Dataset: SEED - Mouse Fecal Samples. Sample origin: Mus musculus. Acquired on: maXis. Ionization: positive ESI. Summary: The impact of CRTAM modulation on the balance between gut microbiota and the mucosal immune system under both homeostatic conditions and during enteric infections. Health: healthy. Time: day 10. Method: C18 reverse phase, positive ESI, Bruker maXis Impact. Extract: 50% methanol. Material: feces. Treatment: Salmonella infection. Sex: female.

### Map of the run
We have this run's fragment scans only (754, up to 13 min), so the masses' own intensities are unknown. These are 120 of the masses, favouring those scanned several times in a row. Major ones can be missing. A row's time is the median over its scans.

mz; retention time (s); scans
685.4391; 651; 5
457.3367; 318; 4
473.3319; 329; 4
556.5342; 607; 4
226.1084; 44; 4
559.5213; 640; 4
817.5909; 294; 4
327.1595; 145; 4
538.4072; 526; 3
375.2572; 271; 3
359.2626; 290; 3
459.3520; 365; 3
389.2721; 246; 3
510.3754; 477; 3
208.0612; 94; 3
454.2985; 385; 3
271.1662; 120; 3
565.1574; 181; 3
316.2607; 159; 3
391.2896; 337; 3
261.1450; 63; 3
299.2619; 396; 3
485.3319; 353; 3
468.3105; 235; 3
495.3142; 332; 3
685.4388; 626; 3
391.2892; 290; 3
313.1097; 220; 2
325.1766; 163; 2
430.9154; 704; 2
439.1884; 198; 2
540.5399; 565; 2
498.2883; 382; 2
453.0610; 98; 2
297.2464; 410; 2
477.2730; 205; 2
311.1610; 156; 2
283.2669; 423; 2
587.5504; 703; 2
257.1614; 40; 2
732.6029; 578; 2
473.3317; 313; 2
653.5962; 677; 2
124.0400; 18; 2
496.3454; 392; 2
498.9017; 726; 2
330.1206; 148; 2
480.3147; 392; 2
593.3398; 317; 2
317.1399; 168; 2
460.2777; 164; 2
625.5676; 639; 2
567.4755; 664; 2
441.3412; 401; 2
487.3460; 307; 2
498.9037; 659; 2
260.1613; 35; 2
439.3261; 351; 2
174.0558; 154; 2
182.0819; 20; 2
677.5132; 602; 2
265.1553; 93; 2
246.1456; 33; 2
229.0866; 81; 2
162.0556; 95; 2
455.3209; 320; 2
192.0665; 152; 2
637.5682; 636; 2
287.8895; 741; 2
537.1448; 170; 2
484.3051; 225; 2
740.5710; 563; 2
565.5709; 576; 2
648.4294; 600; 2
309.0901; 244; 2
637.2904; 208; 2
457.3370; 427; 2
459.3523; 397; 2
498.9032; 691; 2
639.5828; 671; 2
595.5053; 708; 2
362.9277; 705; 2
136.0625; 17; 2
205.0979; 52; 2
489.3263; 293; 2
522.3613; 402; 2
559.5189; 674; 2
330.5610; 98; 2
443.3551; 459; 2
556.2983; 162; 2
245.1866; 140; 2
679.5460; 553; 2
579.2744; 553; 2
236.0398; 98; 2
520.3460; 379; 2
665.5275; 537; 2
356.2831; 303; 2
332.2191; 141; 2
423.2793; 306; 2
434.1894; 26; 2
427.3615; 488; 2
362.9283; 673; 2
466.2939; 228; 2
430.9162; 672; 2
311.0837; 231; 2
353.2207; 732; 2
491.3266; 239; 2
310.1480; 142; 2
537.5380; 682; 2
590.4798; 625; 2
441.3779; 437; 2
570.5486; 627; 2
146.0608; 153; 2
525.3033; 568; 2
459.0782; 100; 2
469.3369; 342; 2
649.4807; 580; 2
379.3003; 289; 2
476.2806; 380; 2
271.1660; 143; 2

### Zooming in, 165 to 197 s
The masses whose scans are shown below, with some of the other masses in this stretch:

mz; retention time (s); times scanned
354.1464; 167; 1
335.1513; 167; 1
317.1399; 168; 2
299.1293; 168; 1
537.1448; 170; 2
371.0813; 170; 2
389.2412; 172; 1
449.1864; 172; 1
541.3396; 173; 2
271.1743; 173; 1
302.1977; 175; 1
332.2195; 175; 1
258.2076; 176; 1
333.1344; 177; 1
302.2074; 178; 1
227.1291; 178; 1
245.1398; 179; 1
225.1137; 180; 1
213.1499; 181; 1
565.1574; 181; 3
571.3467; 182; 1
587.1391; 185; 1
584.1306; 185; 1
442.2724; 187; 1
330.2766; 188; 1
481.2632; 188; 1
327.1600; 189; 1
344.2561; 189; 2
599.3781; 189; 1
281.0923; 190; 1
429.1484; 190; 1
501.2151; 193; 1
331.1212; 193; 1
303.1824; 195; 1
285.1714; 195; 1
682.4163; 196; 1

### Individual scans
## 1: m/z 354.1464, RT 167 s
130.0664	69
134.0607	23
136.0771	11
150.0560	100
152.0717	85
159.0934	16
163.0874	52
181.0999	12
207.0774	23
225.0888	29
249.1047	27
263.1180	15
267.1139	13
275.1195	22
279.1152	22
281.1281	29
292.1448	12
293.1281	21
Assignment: C19H20N3O4+; most likely C19H19N3O4 as [M+H]+. No structure assigned. Confidence 0.85.
Possible structures for C19H19N3O4 [M+H]+ (probability):
  Cc1ncc(CO)c(C2NC(C(=O)O)Cc3c2[nH]c2ccccc32)c1O: 0.46
  Cc1ncc(CO)c(C=NC(Cc2c[nH]c3ccccc23)C(=O)O)c1O: 0.09
  O=C(O)C1=CC(=CC=NC(Cc2c[nH]c3ccccc23)C(=O)O)CCN1: 0.03
  something else: 0.42
Fragment ions:
  130.0664 C9H8N+
  134.0607 C8H8NO+
  136.0771 C8H10NO+
  150.0560 C8H8NO2+
  152.0717 C8H10NO2+
  159.0934 C10H11N2+
  163.0874 C9H11N2O+
  207.0774 C10H11N2O3+
  225.0888 C10H13N2O4+
  249.1047 C16H13N2O+
  263.1180 C17H15N2O+ loss of C2H5NO3
  267.1139 C16H15N2O2+ loss of C3H5NO2
  275.1195 C18H15N2O+ loss of CH5NO3
  279.1152 C17H15N2O2+ loss of C2H5NO2
  292.1448 C18H18N3O+ loss of CH2O3

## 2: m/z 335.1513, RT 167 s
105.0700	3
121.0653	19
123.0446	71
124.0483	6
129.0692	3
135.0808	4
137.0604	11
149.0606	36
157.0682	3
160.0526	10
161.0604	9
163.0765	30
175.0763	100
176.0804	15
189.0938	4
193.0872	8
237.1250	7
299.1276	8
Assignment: C18H23O6+; most likely C18H22O6 as [M+H]+. No structure assigned. Confidence 0.91.
Fragment ions:
  121.0653 C8H9O+
  123.0446 C7H7O2+
  137.0604 C8H9O2+
  149.0606 C9H9O2+
  161.0604 C10H9O2+
  163.0765 C10H11O2+
  175.0763 C11H11O2+
  193.0872 C11H13O3+

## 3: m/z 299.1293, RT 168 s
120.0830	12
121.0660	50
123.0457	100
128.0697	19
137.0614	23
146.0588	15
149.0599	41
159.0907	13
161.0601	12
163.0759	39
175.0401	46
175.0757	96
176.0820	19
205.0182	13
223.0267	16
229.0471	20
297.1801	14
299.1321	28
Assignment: Elutes with scan 2, and the two masses fit one molecule, C18H22O6, as [M+H]+ there and [M+H-2H2O]+ here. The ion is then C18H19O4+.
Fragment ions:
  121.0660 C8H9O+
  123.0457 C7H7O2+
  137.0614 C8H9O2+
  149.0599 C9H9O2+
  161.0601 C10H9O2+
  163.0759 C10H11O2+
  175.0401 C10H7O3+
  175.0757 C11H11O2+
  299.1321 precursor

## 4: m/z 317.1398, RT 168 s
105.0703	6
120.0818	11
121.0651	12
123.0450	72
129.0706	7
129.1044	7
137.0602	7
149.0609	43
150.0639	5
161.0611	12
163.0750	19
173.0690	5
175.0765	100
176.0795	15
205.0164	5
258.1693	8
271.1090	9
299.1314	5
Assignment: Comes out with scan 2, and the two masses fit one molecule, C18H22O6, as [M+H]+ there and [M+H-H2O]+ here. From this scan alone: Low-mass fragments fit 129.0706 C10H9+, 120.0818 C8H10N+, 105.0703 C8H9+. Ranked ion formulas (unconfirmed): C12H22N4O4P+, score 0.10.

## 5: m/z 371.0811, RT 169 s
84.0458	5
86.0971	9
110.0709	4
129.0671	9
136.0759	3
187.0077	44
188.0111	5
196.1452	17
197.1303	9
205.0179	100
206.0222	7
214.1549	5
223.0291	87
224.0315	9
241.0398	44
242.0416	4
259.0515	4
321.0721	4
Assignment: Low-mass fragments fit 86.0971 C5H12N+, 84.0458 C4H6NO+.

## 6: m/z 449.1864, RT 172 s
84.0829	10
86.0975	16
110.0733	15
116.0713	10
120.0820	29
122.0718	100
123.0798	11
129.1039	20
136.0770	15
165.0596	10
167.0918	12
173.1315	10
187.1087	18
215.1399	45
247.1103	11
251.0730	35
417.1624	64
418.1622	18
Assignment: Losses from the precursor: CH4O to 417.1624. Low-mass fragments fit 129.1039 C6H13N2O+, 120.0820 C8H10N+, 116.0713 C5H10NO2+, 86.0975 C5H12N+. Possible markers: 120.0820 (phenylalanine immonium), 86.0975 (leucine or isoleucine immonium).

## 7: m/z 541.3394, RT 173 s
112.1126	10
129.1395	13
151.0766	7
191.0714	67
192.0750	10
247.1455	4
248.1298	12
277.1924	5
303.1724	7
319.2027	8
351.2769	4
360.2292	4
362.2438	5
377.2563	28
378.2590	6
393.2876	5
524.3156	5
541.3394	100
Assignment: C30H45N4O5+; most likely C30H44N4O5 as [M+H]+. No structure assigned. Confidence 0.88.
Fragment ions:
  112.1126 C7H14N+
  129.1395 C7H17N2+
  151.0766 C9H11O2+
  191.0714 C11H11O3+
  247.1455 C14H19N2O2+
  248.1298 C14H18NO3+
  277.1924 C16H25N2O2+
  303.1724 C17H23N2O3+
  319.2027 C18H27N2O3+
  351.2769 C19H35N4O2+
  360.2292 C20H30N3O3+
  377.2563 C20H33N4O3+
  393.2876 C21H37N4O3+
  524.3156 C30H42N3O5+ loss of NH3
  541.3394 precursor

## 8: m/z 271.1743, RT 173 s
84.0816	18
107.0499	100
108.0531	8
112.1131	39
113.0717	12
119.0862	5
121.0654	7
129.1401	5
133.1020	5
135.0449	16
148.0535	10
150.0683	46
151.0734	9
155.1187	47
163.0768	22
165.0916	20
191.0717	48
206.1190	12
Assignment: Low-mass fragments fit 129.1401 C7H17N2+, 112.1131 C7H14N+, 84.0816 C5H10N+. Possible markers: 84.0816 (lysine or pipecolate immonium).

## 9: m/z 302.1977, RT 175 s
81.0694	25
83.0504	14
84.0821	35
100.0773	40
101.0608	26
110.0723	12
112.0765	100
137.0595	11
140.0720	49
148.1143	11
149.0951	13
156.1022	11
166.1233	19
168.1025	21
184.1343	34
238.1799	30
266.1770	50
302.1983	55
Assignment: C15H28NO5+; most likely C15H27NO5 as [M+H]+. No structure assigned. Confidence 0.78.
Fragment ions:
  81.0694 C6H9+
  83.0504 C5H7O+
  84.0821 C5H10N+
  100.0773 C5H10NO+
  101.0608 C5H9O2+
  112.0765 C6H10NO+
  140.0720 C7H10NO2+
  156.1022 C8H14NO2+
  166.1233 C10H16NO+
  168.1025 C9H14NO2+
  184.1343 C10H18NO2+
  266.1770 C15H24NO3+ loss of 2 H2O
  302.1983 precursor

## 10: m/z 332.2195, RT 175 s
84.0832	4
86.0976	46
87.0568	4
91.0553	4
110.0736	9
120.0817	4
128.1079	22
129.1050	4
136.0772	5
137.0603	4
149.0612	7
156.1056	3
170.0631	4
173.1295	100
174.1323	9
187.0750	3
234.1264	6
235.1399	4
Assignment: C15H30N3O5+; most likely C15H29N3O5 as [M+H]+. No structure assigned. A better scan would help confirm this. Confidence 0.81.
Possible structures for C15H29N3O5 [M+H]+ (probability):
  Ser-Leu-Leu, CC(C)CC(NC(=O)C(CC(C)C)NC(=O)C(N)CO)C(=O)O: 0.06
  Ser-Leu-Ile, CCC(C)C(NC(=O)C(CC(C)C)NC(=O)C(N)CO)C(=O)O: 0.04
  Ser-Ile-Ile, CCC(C)C(NC(=O)C(NC(=O)C(N)CO)C(C)CC)C(=O)O: 0.04
  Ser-Ile-Leu, CCC(C)C(NC(=O)C(N)CO)C(=O)NC(CC(C)C)C(=O)O: 0.03
  something else: 0.83
Fragment ions:
  86.0976 C5H12N+
  87.0568 C3H7N2O+
  128.1079 C7H14NO+
  136.0772 C8H10NO+
  149.0612 C9H9O2+
  173.1295 C8H17N2O2+
  234.1264 C12H16N3O2+

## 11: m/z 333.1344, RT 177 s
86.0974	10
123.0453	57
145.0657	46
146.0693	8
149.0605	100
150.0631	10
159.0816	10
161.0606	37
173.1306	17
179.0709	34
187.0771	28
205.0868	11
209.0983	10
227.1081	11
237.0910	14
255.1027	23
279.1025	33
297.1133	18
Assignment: Ion formula probably C18H21O6+. Confidence 0.85.
Fragment ions:
  123.0453 C7H7O2+
  145.0657 C10H9O+
  149.0605 C9H9O2+
  159.0816 C11H11O+
  161.0606 C10H9O2+
  179.0709 C10H11O3+
  187.0771 C12H11O2+
  205.0868 C12H13O3+
  209.0983 C15H13O+
  227.1081 C15H15O2+
  255.1027 C16H15O3+ loss of C2H6O3
  279.1025 C18H15O3+ loss of 3 H2O
  297.1133 C18H17O4+ loss of 2 H2O

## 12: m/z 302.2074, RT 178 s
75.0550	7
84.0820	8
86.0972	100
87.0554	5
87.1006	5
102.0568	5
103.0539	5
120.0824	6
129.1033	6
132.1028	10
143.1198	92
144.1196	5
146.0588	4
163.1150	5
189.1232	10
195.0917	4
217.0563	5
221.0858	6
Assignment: C14H28N3O4+; most likely C14H27N3O4 as [M+H]+. No structure assigned. Confidence 0.95.
Possible structures for C14H27N3O4 [M+H]+ (probability):
  Gly-Ile-Ile, CCC(C)C(NC(=O)C(NC(=O)CN)C(C)CC)C(=O)O: 0.17
  Gly-Leu-Ile, CCC(C)C(NC(=O)C(CC(C)C)NC(=O)CN)C(=O)O: 0.05
  Gly-Ile-Leu, CCC(C)C(NC(=O)CN)C(=O)NC(CC(C)C)C(=O)O: 0.04
  something else: 0.74
Fragment ions:
  75.0550 C2H7N2O+
  84.0820 C5H10N+
  86.0972 C5H12N+
  87.0554 C3H7N2O+
  102.0568 C4H8NO2+
  103.0539 C8H7+
  120.0824 C8H10N+
  129.1033 C6H13N2O+
  132.1028 C6H14NO2+
  143.1198 C7H15N2O+

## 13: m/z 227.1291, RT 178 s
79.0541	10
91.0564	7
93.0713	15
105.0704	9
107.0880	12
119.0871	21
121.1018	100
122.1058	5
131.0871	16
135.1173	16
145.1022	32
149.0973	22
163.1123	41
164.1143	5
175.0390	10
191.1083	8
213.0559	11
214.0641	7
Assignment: C12H19O4+; most likely C12H18O4 as [M+H]+. No structure assigned. Confidence 0.92.
Possible structures for C12H18O4 [M+H]+ (probability):
  12-hydroxyjasmonic acid, O=C(O)CC1CCC(=O)C1CC=CCCO: 0.16
  5-[4-(5-oxooxolan-2-yl)butyl]oxolan-2-one, O=C1CCC(CCCCC2CCC(=O)O2)O1: 0.10
  3-(2-oxo-1-oxaspiro[4.5]decan-4-yl)propanoic acid, O=C(O)CCC1CC(=O)OC12CCCCC2: 0.03
  something else: 0.71
Fragment ions:
  79.0541 C6H7+
  93.0713 C7H9+
  105.0704 C8H9+
  119.0871 C9H11+
  121.1018 C9H13+
  131.0871 C10H11+
  135.1173 C10H15+ loss of C2H4O4
  145.1022 C11H13+
  149.0973 C10H13O+ loss of C2H6O3
  163.1123 C11H15O+ loss of CH2O2 + H2O
  191.1083 C12H15O2+ loss of 2 H2O

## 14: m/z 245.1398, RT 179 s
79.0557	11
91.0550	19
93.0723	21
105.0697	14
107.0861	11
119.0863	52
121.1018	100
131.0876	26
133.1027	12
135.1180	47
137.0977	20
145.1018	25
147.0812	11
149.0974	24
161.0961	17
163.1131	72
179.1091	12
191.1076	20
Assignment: Ion formula probably C12H21O5+. Confidence 0.65.
Fragment ions:
  79.0557 C6H7+
  91.0550 C7H7+
  105.0697 C8H9+
  107.0861 C8H11+
  119.0863 C9H11+
  121.1018 C9H13+
  131.0876 C10H11+
  133.1027 C10H13+
  135.1180 C10H15+
  137.0977 C9H13O+
  145.1018 C11H13+
  147.0812 C10H11O+
  149.0974 C10H13O+
  161.0961 C11H13O+
  163.1131 C11H15O+
  179.1091 C11H15O2+
  191.1076 C12H15O2+ loss of 3 H2O

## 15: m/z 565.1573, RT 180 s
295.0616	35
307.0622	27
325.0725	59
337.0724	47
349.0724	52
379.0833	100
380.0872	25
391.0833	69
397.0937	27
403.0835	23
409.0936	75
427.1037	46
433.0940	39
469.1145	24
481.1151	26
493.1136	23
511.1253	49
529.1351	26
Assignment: Ion formula C26H29O14+; adduct and structure open. Confidence 1.00. Likely class: Flavonoids.
Fragment ions:
  295.0616 C17H11O5+
  307.0622 C18H11O5+
  325.0725 C18H13O6+
  337.0724 C19H13O6+
  397.0937 C21H17O8+
  403.0835 C23H15O7+
  427.1037 C22H19O9+
  433.0940 C24H17O8+
  469.1145 C24H21O10+
  481.1151 C25H21O10+
  493.1136 C26H21O10+
  511.1253 C26H23O11+ loss of 3 H2O
  529.1351 C26H25O12+ loss of 2 H2O

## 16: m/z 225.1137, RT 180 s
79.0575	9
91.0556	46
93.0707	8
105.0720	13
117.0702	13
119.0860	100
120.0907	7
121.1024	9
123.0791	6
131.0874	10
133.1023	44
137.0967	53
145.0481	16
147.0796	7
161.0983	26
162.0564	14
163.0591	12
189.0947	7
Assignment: Ion formula C12H17O4+; adduct and structure open. Confidence 1.00.
Fragment ions:
  91.0556 C7H7+
  93.0707 C7H9+
  117.0702 C9H9+
  119.0860 C9H11+
  121.1024 C9H13+
  131.0874 C10H11+ loss of C2H6O4
  133.1023 C10H13+ loss of C2H4O4
  137.0967 C9H13O+ loss of C3H4O3
  161.0983 C11H13O+ loss of CH2O2 + H2O

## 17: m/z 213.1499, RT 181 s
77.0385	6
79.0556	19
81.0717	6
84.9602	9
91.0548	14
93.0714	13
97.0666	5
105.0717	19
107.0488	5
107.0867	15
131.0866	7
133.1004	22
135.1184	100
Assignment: Ion formula C12H21O3+; adduct and structure open. Confidence 1.00.
Possible structures for C12H20O3 [M+H]+ (probability):
  Dihydrojasmonic Acid, CCCCCC1C(=O)CCC1CC(=O)O: 0.19
  something else: 0.81
Fragment ions:
  77.0385 C6H5+
  79.0556 C6H7+
  91.0548 C7H7+
  93.0714 C7H9+
  97.0666 C6H9O+
  105.0717 C8H9+
  107.0488 C7H7O+
  107.0867 C8H11+
  131.0866 C10H11+
  135.1184 C10H15+ loss of C2H6O3

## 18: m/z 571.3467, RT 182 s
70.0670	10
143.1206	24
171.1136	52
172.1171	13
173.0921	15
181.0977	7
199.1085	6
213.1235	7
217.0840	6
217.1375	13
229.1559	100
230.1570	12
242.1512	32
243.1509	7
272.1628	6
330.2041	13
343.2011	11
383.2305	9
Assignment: C26H47N6O8+; most likely C26H46N6O8 as [M+H]+. No structure assigned. Confidence 0.92. Likely class: Polypeptides.
Possible structures for C26H46N6O8 [M+H]+ (probability):
  CCC(C)C(NC(=O)C1CCCN1C(=O)C(NC(=O)C(C)NC(=O)C(NC(=O)C(C)N)C(C)C)C(C)O)C(=O)O (in silico): 0.14
  something else: 0.86
Fragment ions:
  171.1136 C8H15N2O2+
  181.0977 C9H13N2O2+
  199.1085 C9H15N2O3+
  229.1559 C11H21N2O3+
  242.1512 C11H20N3O3+
  243.1509 C15H19N2O+
  272.1628 C12H22N3O4+
  330.2041 C15H28N3O5+
  343.2011 C15H27N4O5+

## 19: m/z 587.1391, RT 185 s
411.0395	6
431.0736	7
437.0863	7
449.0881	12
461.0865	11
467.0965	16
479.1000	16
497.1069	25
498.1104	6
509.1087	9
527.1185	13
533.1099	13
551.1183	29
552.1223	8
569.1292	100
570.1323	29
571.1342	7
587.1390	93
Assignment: Tentatively Schaftoside, O=c1cc(-c2ccc(O)cc2)oc2c(C3OCC(O)C(O)C3O)c(O)c(C3OC(CO)C(O)C(O)C3O)c(O)c12 (C26H28O14, [M+Na]+). Confidence 0.59. Likely class: Flavonoids.
Possible structures for C26H28O14 [M+Na]+ (probability):
  Schaftoside, O=c1cc(-c2ccc(O)cc2)oc2c(C3OCC(O)C(O)C3O)c(O)c(C3OC(CO)C(O)C(O)C3O)c(O)c12: 0.59
  Isoschaftoside, O=c1cc(-c2ccc(O)cc2)oc2c(C3OC(CO)C(O)C(O)C3O)c(O)c(C3OCC(O)C(O)C3O)c(O)c12: 0.11
  COc1ccc(-c2cc(=O)c3c(O)c(C4OCC(O)C(O)C4O)c(O)c(C4OCC(O)C(O)C4O)c3o2)cc1O: 0.03
  something else: 0.27
Fragment ions:
  437.0863 C21H18NaO9+
  467.0965 C22H20NaO10+
  497.1069 C23H22NaO11+ loss of C3H6O3
  527.1185 C24H24NaO12+ loss of C2H4O2
  569.1292 C26H26NaO13+ loss of H2O
  587.1390 precursor

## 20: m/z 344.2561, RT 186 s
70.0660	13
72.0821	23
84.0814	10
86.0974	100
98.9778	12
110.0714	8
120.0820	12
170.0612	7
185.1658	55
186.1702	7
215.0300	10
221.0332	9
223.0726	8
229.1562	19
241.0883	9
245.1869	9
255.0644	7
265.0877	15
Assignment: Ion formula probably C17H34N3O4+. Confidence 0.78.
Possible structures for C17H33N3O4 [M+H]+ (probability):
  Ile-Val-Leu, CCC(C)C(N)C(=O)NC(C(=O)NC(CC(C)C)C(=O)O)C(C)C: 0.09
  Leu-Val-Ile, CCC(C)C(NC(=O)C(NC(=O)C(N)CC(C)C)C(C)C)C(=O)O: 0.09
  Val-Ile-Leu, CCC(C)C(NC(=O)C(N)C(C)C)C(=O)NC(CC(C)C)C(=O)O: 0.06
  something else: 0.76
Fragment ions:
  70.0660 C4H8N+
  72.0821 C4H10N+
  84.0814 C5H10N+
  86.0974 C5H12N+
  110.0714 C5H8N3+
  120.0820 C8H10N+
  170.0612 C11H8NO+
  185.1658 C10H21N2O+
  229.1562 C11H21N2O3+
  245.1869 C12H25N2O3+ loss of C5H9NO

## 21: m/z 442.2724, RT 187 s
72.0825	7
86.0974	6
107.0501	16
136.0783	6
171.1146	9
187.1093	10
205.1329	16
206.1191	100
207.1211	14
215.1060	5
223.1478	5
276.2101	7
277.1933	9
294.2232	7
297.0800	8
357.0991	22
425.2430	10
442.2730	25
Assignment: Ion formula probably C25H36N3O4+. Confidence 0.67.
Possible structures for C25H35N3O4 [M+H]+ (probability):
  NCCCCN(CCCNC(=O)CCc1ccc(O)cc1)C(=O)CCc1ccc(O)cc1 (in silico): 0.12
  O=C(CCc1ccc(O)cc1)NCCCCNCCCNC(=O)CCc1ccc(O)cc1 (in silico): 0.03
  something else: 0.85
Fragment ions:
  86.0974 C5H12N+
  107.0501 C7H7O+
  171.1146 C8H15N2O2+
  187.1093 C8H15N2O3+
  206.1191 C12H16NO2+
  276.2101 C16H26N3O+
  277.1933 C16H25N2O2+
  294.2232 C21H28N+
  442.2730 precursor

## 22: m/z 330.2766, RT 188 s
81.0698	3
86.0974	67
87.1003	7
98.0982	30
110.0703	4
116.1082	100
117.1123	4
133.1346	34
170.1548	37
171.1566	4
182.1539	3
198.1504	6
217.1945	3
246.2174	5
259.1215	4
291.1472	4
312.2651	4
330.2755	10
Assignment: C17H36N3O3+; most likely C17H35N3O3 as [M+H]+. No structure assigned. Confidence 0.95.
Fragment ions:
  86.0974 C5H12N+
  98.0982 C6H12N+
  116.1082 C6H14NO+
  133.1346 C6H17N2O+
  170.1548 C10H20NO+
  198.1504 C11H20NO2+
  312.2651 C17H34N3O2+ loss of H2O
  330.2755 precursor

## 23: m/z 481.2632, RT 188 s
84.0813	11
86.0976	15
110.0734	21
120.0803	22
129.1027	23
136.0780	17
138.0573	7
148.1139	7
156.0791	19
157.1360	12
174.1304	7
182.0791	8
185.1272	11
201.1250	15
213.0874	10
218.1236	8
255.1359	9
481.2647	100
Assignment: Low-mass fragments fit 148.1139 C10H14N+, 86.0976 C5H12N+, 84.0813 C5H10N+. Possible markers: 86.0976 (leucine or isoleucine immonium), 84.0813 (lysine or pipecolate immonium).

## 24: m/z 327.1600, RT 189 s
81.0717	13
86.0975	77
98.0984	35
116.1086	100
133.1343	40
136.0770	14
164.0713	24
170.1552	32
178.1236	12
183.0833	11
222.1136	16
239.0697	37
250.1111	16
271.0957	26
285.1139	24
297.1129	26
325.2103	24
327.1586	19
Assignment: Losses from the precursor: C3H6 to 285.1139. Low-mass fragments fit 133.1343 C6H17N2O+, 116.1086 C6H14NO+, 86.0975 C5H12N+. Possible markers: 86.0975 (leucine or isoleucine immonium).

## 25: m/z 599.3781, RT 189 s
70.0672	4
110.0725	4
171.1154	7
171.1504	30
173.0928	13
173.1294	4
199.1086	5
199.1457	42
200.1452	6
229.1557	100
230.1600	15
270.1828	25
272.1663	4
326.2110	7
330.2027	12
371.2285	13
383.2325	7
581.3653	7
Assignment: C28H51N6O8+; most likely C28H50N6O8 as [M+H]+. No structure assigned. Confidence 0.90.
Fragment ions:
  110.0725 C5H8N3+
  171.1504 C9H19N2O+
  173.0928 C7H13N2O3+
  173.1294 C8H17N2O2+
  199.1086 C9H15N2O3+
  199.1457 C10H19N2O2+
  200.1452 C14H18N+
  229.1557 C11H21N2O3+
  270.1828 C13H24N3O3+
  272.1663 C17H22NO2+
  326.2110 C16H28N3O4+
  371.2285 C12H31N6O7+
  383.2325 C18H31N4O5+

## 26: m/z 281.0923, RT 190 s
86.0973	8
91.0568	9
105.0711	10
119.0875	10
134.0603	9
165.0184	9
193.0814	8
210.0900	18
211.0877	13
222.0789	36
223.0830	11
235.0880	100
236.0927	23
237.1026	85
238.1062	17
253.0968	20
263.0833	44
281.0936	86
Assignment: C16H13N2O3+; most likely C16H12N2O3 as [M+H]+. No structure assigned. Confidence 0.93.
Fragment ions:
  105.0711 C8H9+
  134.0603 C8H8NO+
  211.0877 C13H11N2O+ loss of C3H2O2
  222.0789 C14H10N2O+•
  235.0880 C15H11N2O+ loss of CH2O2
  237.1026 C15H13N2O+ loss of CO2
  263.0833 C16H11N2O2+ loss of H2O
  281.0936 precursor

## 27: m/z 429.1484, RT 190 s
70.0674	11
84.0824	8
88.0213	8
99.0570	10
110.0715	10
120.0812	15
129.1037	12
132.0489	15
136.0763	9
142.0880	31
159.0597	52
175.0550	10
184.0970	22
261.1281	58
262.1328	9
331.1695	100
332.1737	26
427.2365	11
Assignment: C15H30N2O8PS+; most likely C15H29N2O8PS as [M+H]+. No structure assigned. Confidence 0.88. Likely class: Carboxylic acids and derivatives. A better scan would help confirm this.
Possible structures for C15H29N2O8PS [M+H]+ (probability):
  butanoyl-4'-phosphopantetheine, CCCC(=O)SCCNC(=O)CCNC(=O)C(O)C(C)(C)COP(=O)(O)O: 0.38
  something else: 0.62
Fragment ions:
  84.0824 C5H10N+
  88.0213 C3H6NS+
  99.0570 C4H7N2O+
  120.0812 C8H10N+
  129.1037 C6H13N2O+
  132.0489 C5H10NOS+
  136.0763 C8H10NO+
  142.0880 C7H12NO2+
  159.0597 C6H11N2OS+
  184.0970 C9H14NO3+
  331.1695 C15H27N2O4S+ loss of H3PO4

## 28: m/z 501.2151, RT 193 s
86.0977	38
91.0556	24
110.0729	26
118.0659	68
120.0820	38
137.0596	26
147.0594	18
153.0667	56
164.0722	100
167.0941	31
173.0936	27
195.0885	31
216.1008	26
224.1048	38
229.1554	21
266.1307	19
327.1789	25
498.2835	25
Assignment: Low-mass fragments fit 120.0820 C8H10N+, 118.0659 C8H8N+, 91.0556 C7H7+, 86.0977 C5H12N+. Possible markers: 120.0820 (phenylalanine immonium), 91.0556 (benzyl or tropylium), 86.0977 (leucine or isoleucine immonium).

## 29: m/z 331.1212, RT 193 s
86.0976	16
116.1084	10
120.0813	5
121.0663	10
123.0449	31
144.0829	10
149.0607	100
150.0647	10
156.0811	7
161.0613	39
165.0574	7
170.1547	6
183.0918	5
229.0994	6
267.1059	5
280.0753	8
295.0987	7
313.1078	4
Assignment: Low-mass fragments fit 144.0829 C10H10N+, 121.0663 C8H9O+, 116.1084 C6H14NO+, 86.0976 C5H12N+. Possible markers: 86.0976 (leucine or isoleucine immonium).

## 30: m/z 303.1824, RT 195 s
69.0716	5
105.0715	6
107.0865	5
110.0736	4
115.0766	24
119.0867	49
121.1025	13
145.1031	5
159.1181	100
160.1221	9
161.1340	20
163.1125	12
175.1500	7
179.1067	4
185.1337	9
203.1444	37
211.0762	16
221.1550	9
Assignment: Ion formula probably C15H27O6+. Confidence 0.75.
Fragment ions:
  105.0715 C8H9+
  107.0865 C8H11+
  115.0766 C6H11O2+
  119.0867 C9H11+
  121.1025 C9H13+
  145.1031 C11H13+
  159.1181 C12H15+
  161.1340 C12H17+
  163.1125 C11H15O+
  175.1500 C13H19+
  185.1337 C14H17+
  203.1444 C14H19O+
  221.1550 C14H21O2+

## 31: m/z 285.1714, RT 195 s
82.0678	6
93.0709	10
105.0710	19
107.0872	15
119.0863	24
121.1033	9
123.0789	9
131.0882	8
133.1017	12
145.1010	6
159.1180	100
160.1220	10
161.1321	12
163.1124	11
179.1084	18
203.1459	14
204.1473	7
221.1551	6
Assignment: Ion formula C15H25O5+; adduct and structure open. Confidence 1.00.
Fragment ions:
  93.0709 C7H9+
  105.0710 C8H9+
  107.0872 C8H11+
  119.0863 C9H11+
  133.1017 C10H13+
  159.1180 C12H15+
  163.1124 C11H15O+
  179.1084 C11H15O2+
  203.1459 C14H19O+
  221.1551 C14H21O2+ loss of CH2O2 + H2O

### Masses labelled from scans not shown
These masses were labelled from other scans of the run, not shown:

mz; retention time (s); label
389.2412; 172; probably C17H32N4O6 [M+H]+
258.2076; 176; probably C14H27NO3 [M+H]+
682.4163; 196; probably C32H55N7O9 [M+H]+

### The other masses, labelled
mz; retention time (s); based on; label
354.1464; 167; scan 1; probably C19H19N3O4 [M+H]+
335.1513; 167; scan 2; probably C18H22O6 [M+H]+
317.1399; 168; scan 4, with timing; probably [M+H-H2O]+ of the molecule that gives 335.1513 (C18H22O6)
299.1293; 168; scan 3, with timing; probably [M+H-2H2O]+ of the molecule that gives 335.1513 (C18H22O6)
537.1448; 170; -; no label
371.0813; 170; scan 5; no label
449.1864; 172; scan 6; no label
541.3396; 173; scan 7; probably C30H44N4O5 [M+H]+
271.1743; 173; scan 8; no label
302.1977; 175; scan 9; probably C15H27NO5 [M+H]+
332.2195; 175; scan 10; probably C15H29N3O5 [M+H]+
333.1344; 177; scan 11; tentatively C18H21O6+
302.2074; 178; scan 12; probably C14H27N3O4 [M+H]+
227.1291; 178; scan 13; probably C12H18O4 [M+H]+
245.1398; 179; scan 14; tentatively C12H21O5+
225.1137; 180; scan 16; C12H17O4+
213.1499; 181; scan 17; C12H21O3+
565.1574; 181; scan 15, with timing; probably [M+H]+ of the molecule that gives 587.1391 (tentatively Schaftoside)
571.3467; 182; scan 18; probably C26H46N6O8 [M+H]+
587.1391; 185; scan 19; tentatively Schaftoside, C26H28O14 [M+Na]+
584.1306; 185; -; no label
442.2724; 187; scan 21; tentatively C25H36N3O4+
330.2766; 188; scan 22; probably C17H35N3O3 [M+H]+
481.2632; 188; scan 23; no label
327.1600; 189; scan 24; no label
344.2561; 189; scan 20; tentatively C17H34N3O4+
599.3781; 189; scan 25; probably C28H50N6O8 [M+H]+
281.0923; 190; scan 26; probably C16H12N2O3 [M+H]+
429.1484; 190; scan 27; probably C15H29N2O8PS [M+H]+
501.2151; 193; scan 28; no label
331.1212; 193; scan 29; no label
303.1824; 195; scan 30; tentatively C15H27O6+
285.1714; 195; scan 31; C15H25O5+

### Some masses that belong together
- At 167 s, 3 masses probably come from one molecule, C18H22O6: 335.1513 [M+H]+, 317.1399 [M+H-H2O]+ and 299.1293 [M+H-2H2O]+.
- At 185 s, 2 masses probably come from one molecule, tentatively Schaftoside (C26H28O14): 587.1391 [M+Na]+ and 565.1574 [M+H]+.